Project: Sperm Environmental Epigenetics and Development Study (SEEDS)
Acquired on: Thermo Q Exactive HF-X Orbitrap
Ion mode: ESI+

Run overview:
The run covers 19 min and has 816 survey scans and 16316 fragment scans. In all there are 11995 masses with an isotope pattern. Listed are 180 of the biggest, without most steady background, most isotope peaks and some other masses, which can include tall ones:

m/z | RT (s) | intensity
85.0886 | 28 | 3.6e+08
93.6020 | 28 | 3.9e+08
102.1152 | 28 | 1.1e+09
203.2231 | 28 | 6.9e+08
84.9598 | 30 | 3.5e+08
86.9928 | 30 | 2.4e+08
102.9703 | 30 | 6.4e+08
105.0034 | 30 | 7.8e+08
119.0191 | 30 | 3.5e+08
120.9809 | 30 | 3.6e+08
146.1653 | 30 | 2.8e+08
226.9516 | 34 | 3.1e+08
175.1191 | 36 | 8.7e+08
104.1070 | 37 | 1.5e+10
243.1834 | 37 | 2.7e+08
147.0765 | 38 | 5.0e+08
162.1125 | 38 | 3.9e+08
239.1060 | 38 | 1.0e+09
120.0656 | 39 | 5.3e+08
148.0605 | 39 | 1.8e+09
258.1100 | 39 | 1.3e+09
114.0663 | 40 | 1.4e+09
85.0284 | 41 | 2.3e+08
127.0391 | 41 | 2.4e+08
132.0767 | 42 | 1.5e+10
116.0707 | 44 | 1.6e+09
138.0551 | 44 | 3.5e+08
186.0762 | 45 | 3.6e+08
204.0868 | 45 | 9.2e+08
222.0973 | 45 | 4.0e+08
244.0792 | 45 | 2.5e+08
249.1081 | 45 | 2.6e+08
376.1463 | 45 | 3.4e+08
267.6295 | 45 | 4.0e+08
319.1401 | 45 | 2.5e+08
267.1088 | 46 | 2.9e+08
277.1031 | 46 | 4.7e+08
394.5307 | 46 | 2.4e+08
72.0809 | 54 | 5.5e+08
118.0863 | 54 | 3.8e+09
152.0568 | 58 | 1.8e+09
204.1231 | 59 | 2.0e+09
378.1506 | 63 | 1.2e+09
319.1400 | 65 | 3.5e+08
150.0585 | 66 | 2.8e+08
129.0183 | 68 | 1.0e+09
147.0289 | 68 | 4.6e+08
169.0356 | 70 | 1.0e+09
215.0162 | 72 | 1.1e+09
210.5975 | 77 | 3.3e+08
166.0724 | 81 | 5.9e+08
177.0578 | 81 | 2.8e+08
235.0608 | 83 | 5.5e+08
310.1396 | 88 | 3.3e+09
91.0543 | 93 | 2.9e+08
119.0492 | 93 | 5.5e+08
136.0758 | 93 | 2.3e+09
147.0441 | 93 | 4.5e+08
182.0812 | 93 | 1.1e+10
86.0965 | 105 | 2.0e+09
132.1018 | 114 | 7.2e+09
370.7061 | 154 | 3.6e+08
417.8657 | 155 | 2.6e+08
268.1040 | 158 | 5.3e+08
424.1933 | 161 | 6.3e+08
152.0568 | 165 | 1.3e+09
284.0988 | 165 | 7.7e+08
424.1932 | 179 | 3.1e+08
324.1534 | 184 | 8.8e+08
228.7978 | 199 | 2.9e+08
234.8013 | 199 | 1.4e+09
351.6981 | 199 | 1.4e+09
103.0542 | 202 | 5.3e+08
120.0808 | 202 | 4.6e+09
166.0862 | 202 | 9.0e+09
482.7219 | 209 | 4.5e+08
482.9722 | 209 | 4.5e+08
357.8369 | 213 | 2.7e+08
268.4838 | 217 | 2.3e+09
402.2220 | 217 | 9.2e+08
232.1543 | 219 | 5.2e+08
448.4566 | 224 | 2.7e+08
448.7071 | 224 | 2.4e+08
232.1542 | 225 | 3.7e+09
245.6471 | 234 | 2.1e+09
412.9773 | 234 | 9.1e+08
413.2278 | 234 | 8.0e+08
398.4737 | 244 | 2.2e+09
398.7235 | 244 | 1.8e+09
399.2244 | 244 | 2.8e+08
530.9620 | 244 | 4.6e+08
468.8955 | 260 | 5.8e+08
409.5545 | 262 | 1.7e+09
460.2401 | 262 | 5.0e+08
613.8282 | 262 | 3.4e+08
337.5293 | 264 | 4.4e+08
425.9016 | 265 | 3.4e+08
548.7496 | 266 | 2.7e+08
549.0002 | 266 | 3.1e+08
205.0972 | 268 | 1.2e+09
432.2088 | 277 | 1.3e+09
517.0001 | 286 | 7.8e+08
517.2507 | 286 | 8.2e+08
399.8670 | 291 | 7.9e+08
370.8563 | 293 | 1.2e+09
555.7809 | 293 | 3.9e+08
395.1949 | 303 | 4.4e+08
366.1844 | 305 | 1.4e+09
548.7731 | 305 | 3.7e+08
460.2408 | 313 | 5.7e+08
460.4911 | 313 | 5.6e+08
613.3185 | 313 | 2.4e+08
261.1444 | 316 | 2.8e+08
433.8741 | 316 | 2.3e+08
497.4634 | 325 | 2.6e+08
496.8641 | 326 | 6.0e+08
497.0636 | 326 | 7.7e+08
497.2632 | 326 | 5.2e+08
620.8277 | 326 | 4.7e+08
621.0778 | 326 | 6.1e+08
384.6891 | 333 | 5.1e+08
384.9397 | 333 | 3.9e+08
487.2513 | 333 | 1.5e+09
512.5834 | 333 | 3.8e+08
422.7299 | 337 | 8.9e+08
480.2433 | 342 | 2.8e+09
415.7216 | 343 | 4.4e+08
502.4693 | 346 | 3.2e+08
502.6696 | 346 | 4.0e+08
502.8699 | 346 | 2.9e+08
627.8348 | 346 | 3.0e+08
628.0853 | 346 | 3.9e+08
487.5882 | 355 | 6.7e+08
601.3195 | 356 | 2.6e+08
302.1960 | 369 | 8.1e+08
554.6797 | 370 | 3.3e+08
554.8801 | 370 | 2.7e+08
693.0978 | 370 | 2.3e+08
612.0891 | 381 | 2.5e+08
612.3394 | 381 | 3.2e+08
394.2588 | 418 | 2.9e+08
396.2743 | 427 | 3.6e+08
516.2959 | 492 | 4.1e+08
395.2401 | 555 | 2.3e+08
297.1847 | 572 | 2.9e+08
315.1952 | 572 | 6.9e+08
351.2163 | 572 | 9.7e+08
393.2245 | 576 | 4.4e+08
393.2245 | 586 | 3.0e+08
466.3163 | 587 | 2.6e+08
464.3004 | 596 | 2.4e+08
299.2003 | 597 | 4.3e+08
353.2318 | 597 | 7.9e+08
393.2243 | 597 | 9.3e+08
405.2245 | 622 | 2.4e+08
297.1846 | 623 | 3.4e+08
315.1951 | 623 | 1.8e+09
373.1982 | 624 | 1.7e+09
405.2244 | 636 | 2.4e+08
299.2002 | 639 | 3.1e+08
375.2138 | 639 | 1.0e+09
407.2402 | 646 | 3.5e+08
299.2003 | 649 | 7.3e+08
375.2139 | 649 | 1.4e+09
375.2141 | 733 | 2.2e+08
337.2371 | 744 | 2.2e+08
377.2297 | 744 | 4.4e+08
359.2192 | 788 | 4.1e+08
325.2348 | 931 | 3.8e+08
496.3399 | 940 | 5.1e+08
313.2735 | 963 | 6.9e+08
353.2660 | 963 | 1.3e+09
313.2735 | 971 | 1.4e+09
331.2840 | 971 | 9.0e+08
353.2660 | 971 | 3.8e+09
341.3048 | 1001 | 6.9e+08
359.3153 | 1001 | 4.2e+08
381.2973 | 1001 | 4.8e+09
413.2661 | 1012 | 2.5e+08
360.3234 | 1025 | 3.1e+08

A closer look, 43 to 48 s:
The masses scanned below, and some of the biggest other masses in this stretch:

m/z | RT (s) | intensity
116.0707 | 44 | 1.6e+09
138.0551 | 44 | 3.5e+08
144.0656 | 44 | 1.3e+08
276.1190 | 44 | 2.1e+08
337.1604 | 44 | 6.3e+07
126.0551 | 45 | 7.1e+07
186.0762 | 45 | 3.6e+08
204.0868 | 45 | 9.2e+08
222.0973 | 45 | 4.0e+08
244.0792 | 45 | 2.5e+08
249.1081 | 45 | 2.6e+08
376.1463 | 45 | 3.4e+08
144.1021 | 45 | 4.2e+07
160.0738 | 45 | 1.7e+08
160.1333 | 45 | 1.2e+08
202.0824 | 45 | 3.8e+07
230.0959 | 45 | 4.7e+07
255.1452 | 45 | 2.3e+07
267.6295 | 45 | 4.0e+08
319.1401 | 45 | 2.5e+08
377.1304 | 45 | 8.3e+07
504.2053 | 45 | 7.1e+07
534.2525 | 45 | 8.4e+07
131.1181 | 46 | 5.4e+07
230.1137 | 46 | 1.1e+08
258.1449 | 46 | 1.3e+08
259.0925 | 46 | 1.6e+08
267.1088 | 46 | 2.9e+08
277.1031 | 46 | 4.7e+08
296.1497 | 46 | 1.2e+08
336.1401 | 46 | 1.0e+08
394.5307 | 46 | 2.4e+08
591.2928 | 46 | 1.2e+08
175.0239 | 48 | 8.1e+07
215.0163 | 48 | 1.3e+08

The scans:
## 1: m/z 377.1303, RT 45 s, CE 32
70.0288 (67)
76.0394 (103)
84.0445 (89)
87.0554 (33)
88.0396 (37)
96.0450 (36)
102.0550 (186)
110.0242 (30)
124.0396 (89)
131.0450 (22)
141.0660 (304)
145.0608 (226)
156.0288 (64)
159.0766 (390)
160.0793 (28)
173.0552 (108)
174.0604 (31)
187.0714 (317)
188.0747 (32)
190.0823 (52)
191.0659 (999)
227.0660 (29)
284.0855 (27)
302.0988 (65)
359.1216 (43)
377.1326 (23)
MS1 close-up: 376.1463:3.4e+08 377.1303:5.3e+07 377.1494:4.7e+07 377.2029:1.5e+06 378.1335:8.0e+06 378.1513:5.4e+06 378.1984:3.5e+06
Likely formula C13H20N4O9 ([M+H]+, ion C13H21N4O9+).
Assigned peaks: 70.0288: C3H4NO+; 76.0394: C2H6NO2+; 84.0445: C4H6NO+; 102.0550: C4H8NO2+; 124.0396: C6H6NO2+; 141.0660: C6H9N2O2+; 145.0608: C5H9N2O3+; 156.0288: C6H6NO4+; 159.0766: C6H11N2O3+; 173.0552: C6H9N2O4+; 187.0714: C7H11N2O4+ loss of C6H10N2O5; 190.0823: C6H12N3O4+ loss of C7H9NO5; 191.0659: C6H11N2O5+ loss of C7H10N2O4; 302.0988: C11H16N3O7+ loss of C2H5NO2; 377.1326: C13H21N4O9+ (precursor)
Possible structures for C13H20N4O9 [M+H]+ (probability): NCC(=O)NC(CCC(=O)O)C(=O)NC(CC(=O)O)C(=O)NCC(=O)O (in silico) 0.11; none of these 0.89

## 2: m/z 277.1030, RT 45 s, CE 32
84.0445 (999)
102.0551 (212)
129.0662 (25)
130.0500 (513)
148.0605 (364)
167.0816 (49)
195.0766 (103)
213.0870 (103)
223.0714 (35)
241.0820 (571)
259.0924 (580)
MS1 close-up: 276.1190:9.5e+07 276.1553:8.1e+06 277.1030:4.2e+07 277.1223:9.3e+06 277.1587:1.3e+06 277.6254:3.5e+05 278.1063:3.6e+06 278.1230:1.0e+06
Likely formula C10H16N2O7 ([M+H]+, ion C10H17N2O7+). Class: Carboxylic acids and derivatives.
Assigned peaks: 84.0445: C4H6NO+ loss of C6H11NO6; 102.0551: C4H8NO2+ loss of C6H9NO5; 130.0500: C5H8NO3+ loss of C5H9NO4; 148.0605: C5H10NO4+ loss of C5H7NO3; 167.0816: C8H11N2O2+ loss of C2H6O5; 195.0766: C9H11N2O3+; 213.0870: C9H13N2O4+ loss of CH2O2 + H2O; 241.0820: C10H13N2O5+ loss of 2 H2O; 259.0924: C10H15N2O6+ loss of H2O
Possible structures for C10H16N2O7 [M+H]+ (probability): Glu-glu, NC(CCC(=O)O)C(=O)NC(CCC(=O)O)C(=O)O 0.19; .gamma.-Glutamyl-L-glutamic Acid, NC(CCC(=O)NC(CCC(=O)O)C(=O)O)C(=O)O 0.04; none of these 0.77

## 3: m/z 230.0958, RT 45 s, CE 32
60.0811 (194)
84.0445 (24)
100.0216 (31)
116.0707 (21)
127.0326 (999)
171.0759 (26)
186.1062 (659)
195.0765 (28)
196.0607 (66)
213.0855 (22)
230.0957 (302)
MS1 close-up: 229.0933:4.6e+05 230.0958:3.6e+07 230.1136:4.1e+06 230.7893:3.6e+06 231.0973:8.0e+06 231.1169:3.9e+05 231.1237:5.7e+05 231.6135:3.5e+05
Ergothioneine, C9H15N3O2S, [M+H]+, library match (level 2). SMILES C[N+](C)(C)C(Cc1c[nH]c(=S)[nH]1)C(=O)[O-]. Class: Organic acids and derivatives > Carboxylic acids and derivatives.
Assigned peaks: 60.0811: C3H10N+ protonated trimethylamine; 100.0216: C4H6NS+ loss of C5H10N2O2; 127.0326: C5H7N2S+ loss of C4H9NO2; 186.1062: C8H16N3S+ loss of CO2; 230.0957: C9H16N3O2S+ (precursor)

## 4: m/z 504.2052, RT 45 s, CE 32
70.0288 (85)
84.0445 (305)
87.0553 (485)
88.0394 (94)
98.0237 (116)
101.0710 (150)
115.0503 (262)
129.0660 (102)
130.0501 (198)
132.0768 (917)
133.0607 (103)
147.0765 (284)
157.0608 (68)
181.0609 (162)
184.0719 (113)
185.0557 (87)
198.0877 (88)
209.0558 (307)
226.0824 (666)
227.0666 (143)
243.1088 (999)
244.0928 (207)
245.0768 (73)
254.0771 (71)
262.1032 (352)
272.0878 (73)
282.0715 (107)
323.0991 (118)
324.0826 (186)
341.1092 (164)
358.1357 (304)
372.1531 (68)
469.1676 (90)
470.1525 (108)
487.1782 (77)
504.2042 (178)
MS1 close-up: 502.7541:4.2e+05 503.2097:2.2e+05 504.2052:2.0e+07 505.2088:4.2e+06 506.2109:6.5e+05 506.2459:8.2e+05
Likely formula C18H29N7O10 ([M+H]+, ion C18H30N7O10+). Class: Polypeptides.
Assigned peaks: 70.0288: C3H4NO+; 84.0445: C4H6NO+; 87.0553: C3H7N2O+; 88.0394: C3H6NO2+; 98.0237: C4H4NO2+; 101.0710: C4H9N2O+; 115.0503: C4H7N2O2+; 129.0660: C5H9N2O2+; 130.0501: C5H8NO3+; 132.0768: C4H10N3O2+; 133.0607: C4H9N2O3+; 147.0765: C5H11N2O3+; 157.0608: C6H9N2O3+; 181.0609: C8H9N2O3+; 184.0719: C7H10N3O3+; 185.0557: C7H9N2O4+; 198.0877: C8H12N3O3+; 209.0558: C9H9N2O4+; 226.0824: C9H12N3O4+; 227.0666: C9H11N2O5+; 243.1088: C9H15N4O4+; 244.0928: C9H14N3O5+; 245.0768: C9H13N2O6+; 254.0771: C10H12N3O5+; 262.1032: C9H16N3O6+; 272.0878: C10H14N3O6+; 282.0715: C11H12N3O6+; 323.0991: C13H15N4O6+ loss of C5H15N3O4; 324.0826: C13H14N3O7+ loss of C5H16N4O3; 341.1092: C13H17N4O7+ loss of C5H13N3O3; 358.1357: C13H20N5O7+ loss of C5H10N2O3; 469.1676: C18H25N6O9+ loss of H2O + NH3; 487.1782: C18H27N6O10+ loss of NH3; 504.2042: C18H30N7O10+ (precursor)
Possible structures for C18H29N7O10 [M+H]+ (probability): NC(=O)CCC(NC(=O)C(CC(=O)O)NC(=O)C(CCC(N)=O)NC(=O)C(N)CC(N)=O)C(=O)O (in silico) 0.21; none of these 0.79

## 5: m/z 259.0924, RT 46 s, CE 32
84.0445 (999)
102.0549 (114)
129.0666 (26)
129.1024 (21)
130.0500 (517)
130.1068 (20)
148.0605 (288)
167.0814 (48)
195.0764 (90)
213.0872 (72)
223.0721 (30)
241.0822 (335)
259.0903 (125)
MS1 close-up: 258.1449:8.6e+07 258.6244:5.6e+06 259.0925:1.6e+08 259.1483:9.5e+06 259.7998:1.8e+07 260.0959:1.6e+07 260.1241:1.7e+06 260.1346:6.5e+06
Appears at about the same time as scan 2, and together they fit one molecule, C10H16N2O7, as [M+H]+ there and [M+H-H2O]+ here. That would make the ion C10H15N2O6+.
Assigned peaks: 84.0445: C4H6NO+ loss of C6H9NO5; 102.0549: C4H8NO2+ loss of C6H7NO4; 130.0500: C5H8NO3+ loss of C5H7NO3; 148.0605: C5H10NO4+ loss of C5H5NO2; 167.0814: C8H11N2O2+ loss of C2H4O4; 195.0764: C9H11N2O3+ loss of CH2O2 + H2O; 213.0872: C9H13N2O4+ loss of CH2O2; 241.0822: C10H13N2O5+ loss of H2O; 259.0903: C10H15N2O6+ (precursor)

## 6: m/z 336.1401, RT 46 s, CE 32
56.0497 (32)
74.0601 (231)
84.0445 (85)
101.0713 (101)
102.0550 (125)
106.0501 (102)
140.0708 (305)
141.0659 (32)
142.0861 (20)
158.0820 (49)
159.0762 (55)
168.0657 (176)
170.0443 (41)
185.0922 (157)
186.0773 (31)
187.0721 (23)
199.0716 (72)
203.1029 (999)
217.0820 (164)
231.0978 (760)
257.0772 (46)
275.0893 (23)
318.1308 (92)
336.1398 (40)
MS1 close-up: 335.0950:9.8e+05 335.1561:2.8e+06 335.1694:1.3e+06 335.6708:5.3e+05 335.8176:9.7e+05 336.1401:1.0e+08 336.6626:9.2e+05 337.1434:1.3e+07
[M+H]+ of C12H21N3O8; a weak lead is Thr-Glu-Ser, CC(O)C(N)C(=O)NC(CCC(=O)O)C(=O)NC(CO)C(=O)O or something close to it. Class: Polypeptides.
Assigned peaks: 74.0601: C3H8NO+; 84.0445: C4H6NO+; 101.0713: C4H9N2O+; 102.0550: C4H8NO2+; 106.0501: C3H8NO3+; 140.0708: C7H10NO2+ loss of C5H12N2O6; 158.0820: C7H12NO3+ loss of C5H10N2O5; 159.0762: C6H11N2O3+ loss of C6H11NO5; 168.0657: C8H10NO3+ loss of C4H12N2O5; 170.0443: C7H8NO4+ loss of C5H14N2O4; 185.0922: C8H13N2O3+ loss of C4H9NO5; 199.0716: C8H11N2O4+ loss of C4H11NO4; 203.1029: C8H15N2O4+ loss of C4H7NO4; 217.0820: C8H13N2O5+ loss of C4H9NO3; 231.0978: C9H15N2O5+ loss of C3H7NO3; 257.0772: C10H13N2O6+; 318.1308: C12H20N3O7+ loss of H2O; 336.1398: C12H22N3O8+ (precursor)
Possible structures for C12H21N3O8 [M+H]+ (probability): Thr-Glu-Ser, CC(O)C(N)C(=O)NC(CCC(=O)O)C(=O)NC(CO)C(=O)O 0.38; none of these 0.62

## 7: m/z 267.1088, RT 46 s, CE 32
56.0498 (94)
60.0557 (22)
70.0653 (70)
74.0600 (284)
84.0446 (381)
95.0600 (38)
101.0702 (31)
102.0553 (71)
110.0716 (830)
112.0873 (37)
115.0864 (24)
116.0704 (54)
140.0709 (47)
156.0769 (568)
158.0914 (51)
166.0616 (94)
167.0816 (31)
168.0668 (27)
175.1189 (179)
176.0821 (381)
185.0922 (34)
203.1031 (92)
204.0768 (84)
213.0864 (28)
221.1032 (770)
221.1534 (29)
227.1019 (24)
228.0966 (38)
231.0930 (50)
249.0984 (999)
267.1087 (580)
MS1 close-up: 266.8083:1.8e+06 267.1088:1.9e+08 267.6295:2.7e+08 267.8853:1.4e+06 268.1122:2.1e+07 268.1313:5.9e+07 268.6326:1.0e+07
[M+H]+ of C11H14N4O4; a weak lead is O=C1CCC(C(=O)NC(Cc2cnc[nH]2)C(=O)O)N1 or something close to it. Class: Carboxylic acids and derivatives. The spectrum may be mixed.
Assigned peaks: 56.0498: C3H6N+; 70.0653: C4H8N+ loss of C7H7N3O4; 74.0600: C3H8NO+ loss of C8H7N3O3; 84.0446: C4H6NO+ loss of C7H9N3O3; 102.0553: C4H8NO2+ loss of C7H7N3O2; 110.0716: C5H8N3+ loss of C6H7NO4; 116.0704: C5H10NO2+ loss of C6H5N3O2; 140.0709: C7H10NO2+ loss of C4H5N3O2; 156.0769: C6H10N3O2+ loss of C5H5NO2; 166.0616: C7H8N3O2+ loss of C4H7NO2; 176.0821: C9H10N3O+ loss of C2H5NO3; 204.0768: C10H10N3O2+ loss of CH5NO2; 221.1032: C10H13N4O2+ loss of CH2O2; 249.0984: C11H13N4O3+ loss of H2O; 267.1087: C11H15N4O4+ (precursor)

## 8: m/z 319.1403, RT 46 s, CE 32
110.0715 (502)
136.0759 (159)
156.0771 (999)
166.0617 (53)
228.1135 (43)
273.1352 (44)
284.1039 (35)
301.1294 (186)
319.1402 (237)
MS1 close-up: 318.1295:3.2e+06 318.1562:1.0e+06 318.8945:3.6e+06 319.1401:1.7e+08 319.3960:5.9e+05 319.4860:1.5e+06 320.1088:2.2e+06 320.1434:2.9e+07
[M+H]+ of C15H18N4O4; probably YH dipeptide, NC(Cc1ccc(O)cc1)C(=O)NC(Cc1cnc[nH]1)C(=O)O or a near isomer. Class: Carboxylic acids and derivatives.
Assigned peaks: 110.0715: C5H8N3+; 136.0759: C8H10NO+ loss of C7H9N3O3; 156.0771: C6H10N3O2+ loss of C9H9NO2; 166.0617: C7H8N3O2+ loss of C8H11NO2; 228.1135: C13H14N3O+ loss of C2H5NO3; 273.1352: C14H17N4O2+ loss of CH2O2; 301.1294: C15H17N4O3+ loss of H2O; 319.1402: C15H19N4O4+ (precursor)

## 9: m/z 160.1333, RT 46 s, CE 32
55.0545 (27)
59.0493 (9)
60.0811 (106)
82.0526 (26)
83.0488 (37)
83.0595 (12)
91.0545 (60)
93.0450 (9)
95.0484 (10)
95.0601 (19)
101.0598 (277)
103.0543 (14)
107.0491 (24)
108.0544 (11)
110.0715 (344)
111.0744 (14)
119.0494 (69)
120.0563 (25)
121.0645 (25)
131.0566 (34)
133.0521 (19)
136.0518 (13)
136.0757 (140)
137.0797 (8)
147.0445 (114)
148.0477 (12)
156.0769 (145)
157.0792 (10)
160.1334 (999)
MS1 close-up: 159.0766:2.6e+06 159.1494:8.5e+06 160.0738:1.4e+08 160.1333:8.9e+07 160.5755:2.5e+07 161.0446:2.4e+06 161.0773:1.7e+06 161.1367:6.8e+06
Composition C8H18NO2+; not identified further. A better scan would help confirm this. The spectrum may be mixed.

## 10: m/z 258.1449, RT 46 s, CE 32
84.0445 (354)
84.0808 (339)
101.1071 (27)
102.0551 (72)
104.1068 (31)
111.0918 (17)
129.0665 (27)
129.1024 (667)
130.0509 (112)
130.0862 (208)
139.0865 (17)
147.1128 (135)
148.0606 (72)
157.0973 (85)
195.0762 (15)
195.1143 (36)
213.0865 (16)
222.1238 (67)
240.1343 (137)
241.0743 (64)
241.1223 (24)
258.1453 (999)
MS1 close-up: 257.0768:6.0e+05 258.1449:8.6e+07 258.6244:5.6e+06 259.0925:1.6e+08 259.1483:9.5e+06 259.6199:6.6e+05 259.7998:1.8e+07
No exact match. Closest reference: a known compound, NC(CCCCNC(=O)CCC(N)C(=O)O)C(=O)O ([M+H]+ 276.1554), shifted by -18.0106 (-H2O). 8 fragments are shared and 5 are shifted. That gives C11H20N3O4+. Treat the relationship as a lead only.
Assigned peaks: 84.0445: C4H6NO+ loss of C7H14N2O3; 84.0808: C5H10N+ loss of C6H10N2O4; 101.1071: C5H13N2+ loss of C6H7NO4; 102.0551: C4H8NO2+ loss of C7H12N2O2; 111.0918: C6H11N2+ loss of C5H9NO4; 129.1024: C6H13N2O+ loss of C5H7NO3; 130.0509: C5H8NO3+ loss of C6H12N2O; 130.0862: C6H12NO2+ loss of C5H8N2O2; 147.1128: C6H15N2O2+ loss of C5H5NO2; 148.0606: C5H10NO4+ loss of C6H10N2; 240.1343: C11H18N3O3+ loss of H2O; 258.1453: C11H20N3O4+ (precursor)

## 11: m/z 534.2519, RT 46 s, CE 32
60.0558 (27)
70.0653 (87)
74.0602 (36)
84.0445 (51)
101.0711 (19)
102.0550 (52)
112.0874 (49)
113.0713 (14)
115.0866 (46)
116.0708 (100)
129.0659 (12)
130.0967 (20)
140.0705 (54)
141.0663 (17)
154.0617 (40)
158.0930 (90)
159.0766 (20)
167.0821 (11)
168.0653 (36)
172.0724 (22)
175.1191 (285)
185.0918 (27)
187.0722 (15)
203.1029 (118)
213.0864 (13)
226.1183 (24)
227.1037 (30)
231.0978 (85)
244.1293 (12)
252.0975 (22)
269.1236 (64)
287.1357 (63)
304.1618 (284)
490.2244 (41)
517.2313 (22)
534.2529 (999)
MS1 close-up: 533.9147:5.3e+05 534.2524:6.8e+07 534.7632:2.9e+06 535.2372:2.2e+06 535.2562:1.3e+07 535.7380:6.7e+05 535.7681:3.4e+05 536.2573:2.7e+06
Likely formula C20H35N7O10 ([M+H]+, ion C20H36N7O10+). Class: Polypeptides.
Assigned peaks: 70.0653: C4H8N+; 74.0602: C3H8NO+; 84.0445: C4H6NO+; 101.0711: C4H9N2O+; 102.0550: C4H8NO2+; 112.0874: C5H10N3+; 113.0713: C5H9N2O+; 115.0866: C5H11N2O+; 116.0708: C5H10NO2+; 129.0659: C5H9N2O2+; 140.0705: C7H10NO2+; 141.0663: C6H9N2O2+; 154.0617: C6H8N3O2+; 158.0930: C6H12N3O2+; 159.0766: C6H11N2O3+; 167.0821: C8H11N2O2+; 168.0653: C8H10NO3+; 172.0724: C6H10N3O3+; 175.1191: C6H15N4O2+; 185.0918: C8H13N2O3+; 203.1029: C8H15N2O4+; 213.0864: C9H13N2O4+; 226.1183: C10H16N3O3+; 231.0978: C9H15N2O5+; 244.1293: C10H18N3O4+; 252.0975: C11H14N3O4+; 269.1236: C10H21O8+; 287.1357: C11H19N4O5+; 304.1618: C11H22N5O5+; 490.2244: C18H32N7O9+ loss of C2H4O; 534.2529: C20H36N7O10+ (precursor)
Possible structures for C20H35N7O10 [M+H]+ (probability): CC(O)C(N)C(=O)NC(CCC(=O)O)C(=O)NC(CCC(=O)O)C(=O)NC(CCCNC(=N)N)C(=O)O (in silico) 0.18; none of these 0.82

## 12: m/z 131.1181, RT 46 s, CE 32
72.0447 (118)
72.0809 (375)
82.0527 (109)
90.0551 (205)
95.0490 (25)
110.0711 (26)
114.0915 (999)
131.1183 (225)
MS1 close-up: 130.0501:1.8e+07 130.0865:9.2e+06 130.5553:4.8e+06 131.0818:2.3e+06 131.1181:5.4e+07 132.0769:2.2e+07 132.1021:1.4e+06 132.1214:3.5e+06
Composition C6H15N2O+; not identified further. Class: Carboximidic acids and derivatives. Possibly formed in the source.
Assigned peaks: 72.0447: C3H6NO+ loss of C3H9N; 72.0809: C4H10N+ loss of C2H5NO; 114.0915: C6H12NO+ loss of NH3; 131.1183: C6H15N2O+ (precursor)

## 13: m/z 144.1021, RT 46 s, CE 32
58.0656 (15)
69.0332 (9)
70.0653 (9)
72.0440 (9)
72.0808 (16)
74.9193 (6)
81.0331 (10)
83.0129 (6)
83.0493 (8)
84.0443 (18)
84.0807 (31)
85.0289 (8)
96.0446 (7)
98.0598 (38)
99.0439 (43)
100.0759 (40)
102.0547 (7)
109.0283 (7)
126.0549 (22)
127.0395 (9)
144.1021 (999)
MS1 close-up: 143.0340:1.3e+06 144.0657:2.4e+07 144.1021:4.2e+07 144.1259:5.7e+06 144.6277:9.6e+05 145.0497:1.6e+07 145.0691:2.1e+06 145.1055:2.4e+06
Ion formula probably C7H14NO2+.
Assigned peaks: 58.0656: C3H8N+ loss of C4H6O2; 69.0332: C4H5O+ loss of C3H9NO; 70.0653: C4H8N+ loss of C3H6O2; 72.0440: C3H6NO+ loss of C4H8O; 72.0808: C4H10N+ loss of C3H4O2; 81.0331: C5H5O+; 83.0493: C5H7O+ loss of C2H7NO; 84.0443: C4H6NO+ loss of C3H8O; 84.0807: C5H10N+ loss of C2H4O2; 85.0289: C4H5O2+ loss of C3H9N; 96.0446: C5H6NO+; 98.0598: C5H8NO+ loss of C2H6O; 99.0439: C5H7O2+ loss of C2H7N; 100.0759: C5H10NO+ loss of C2H4O; 102.0547: C4H8NO2+ loss of C3H6; 144.1021: C7H14NO2+ (precursor)

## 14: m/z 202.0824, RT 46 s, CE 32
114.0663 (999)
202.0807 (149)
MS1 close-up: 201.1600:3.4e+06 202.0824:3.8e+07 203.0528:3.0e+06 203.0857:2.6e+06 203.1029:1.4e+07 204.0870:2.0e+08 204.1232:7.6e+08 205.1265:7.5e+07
Composition C7H12N3O4+; not identified further. A better scan would help confirm this.
Assigned peaks: 114.0663: C4H8N3O+ loss of C3H4O3; 202.0807: C7H12N3O4+ (precursor)

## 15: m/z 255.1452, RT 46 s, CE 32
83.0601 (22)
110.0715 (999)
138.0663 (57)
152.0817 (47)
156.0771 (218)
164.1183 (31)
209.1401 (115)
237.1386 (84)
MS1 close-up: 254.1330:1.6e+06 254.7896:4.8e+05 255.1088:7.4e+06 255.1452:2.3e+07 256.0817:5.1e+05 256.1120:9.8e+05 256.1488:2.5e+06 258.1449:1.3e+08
Formula C11H18N4O3, ion [M+H]+. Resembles histidyl-dl-valine (CC(C)C(NC(=O)C(N)Cc1c[nH]cn1)C(=O)O) but not peak for peak; possibly an isomer. (Organic acids and derivatives / Carboxylic acids and derivatives).
Assigned peaks: 83.0601: C4H7N2+ loss of C7H12N2O3; 110.0715: C5H8N3+ loss of C6H11NO3; 138.0663: C6H8N3O+ loss of C5H11NO2; 156.0771: C6H10N3O2+ loss of C5H9NO; 164.1183: C9H14N3+ loss of C2H5NO3; 209.1401: C10H17N4O+ loss of CH2O2

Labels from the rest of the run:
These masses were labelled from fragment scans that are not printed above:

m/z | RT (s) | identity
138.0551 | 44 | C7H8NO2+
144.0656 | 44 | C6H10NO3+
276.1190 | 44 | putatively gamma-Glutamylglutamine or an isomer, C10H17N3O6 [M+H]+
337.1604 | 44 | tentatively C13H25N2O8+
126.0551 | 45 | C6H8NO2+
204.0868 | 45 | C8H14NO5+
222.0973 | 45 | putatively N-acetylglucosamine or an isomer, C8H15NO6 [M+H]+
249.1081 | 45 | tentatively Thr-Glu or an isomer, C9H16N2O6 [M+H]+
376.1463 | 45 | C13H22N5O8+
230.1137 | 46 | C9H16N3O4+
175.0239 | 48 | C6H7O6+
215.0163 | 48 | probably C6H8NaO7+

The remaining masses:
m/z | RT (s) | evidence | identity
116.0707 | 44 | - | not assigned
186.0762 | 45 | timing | probably [M+H-2H2O]+ of the molecule that gives 222.0973 (putatively N-acetylglucosamine or an isomer)
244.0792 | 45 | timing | probably [M+Na]+ of the molecule that gives 222.0973 (putatively N-acetylglucosamine or an isomer)
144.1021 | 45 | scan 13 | tentatively C7H14NO2+
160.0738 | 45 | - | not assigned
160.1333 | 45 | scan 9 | probably C8H18NO2+ (the spectrum may be mixed)
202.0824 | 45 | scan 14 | probably C7H12N3O4+
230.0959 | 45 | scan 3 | putatively Ergothioneine, C9H15N3O2S [M+H]+
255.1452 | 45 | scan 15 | tentatively histidyl-dl-valine or an isomer, C11H18N4O3 [M+H]+
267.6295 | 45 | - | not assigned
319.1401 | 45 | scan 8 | likely YH dipeptide or an isomer, C15H18N4O4 [M+H]+
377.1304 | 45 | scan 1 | probably C13H20N4O9 [M+H]+
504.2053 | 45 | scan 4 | probably C18H29N7O10 [M+H]+
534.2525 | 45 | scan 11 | probably C20H35N7O10 [M+H]+
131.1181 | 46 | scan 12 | C6H15N2O+
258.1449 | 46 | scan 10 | C11H20N3O4+
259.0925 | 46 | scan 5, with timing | probably [M+H-H2O]+ of the molecule that gives 277.1031 (C10H16N2O7)
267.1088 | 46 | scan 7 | tentatively O=C1CCC(C(=O)NC(Cc2cnc[nH]2)C(=O)O)N1 or an isomer, C11H14N4O4 [M+H]+ (the spectrum may be mixed)
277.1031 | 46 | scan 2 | probably C10H16N2O7 [M+H]+
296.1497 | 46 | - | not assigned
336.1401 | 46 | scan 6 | tentatively Thr-Glu-Ser or an isomer, C12H21N3O8 [M+H]+
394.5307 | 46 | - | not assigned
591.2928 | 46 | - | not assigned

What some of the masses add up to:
- At 45 s, 3 masses probably come from one molecule, putatively N-acetylglucosamine or an isomer (C8H15NO6): 222.0973 [M+H]+, 244.0792 [M+Na]+ and 186.0762 [M+H-2H2O]+.
- At 46 s, 2 masses probably come from one molecule, C10H16N2O7: 277.1031 [M+H]+ and 259.0925 [M+H-H2O]+.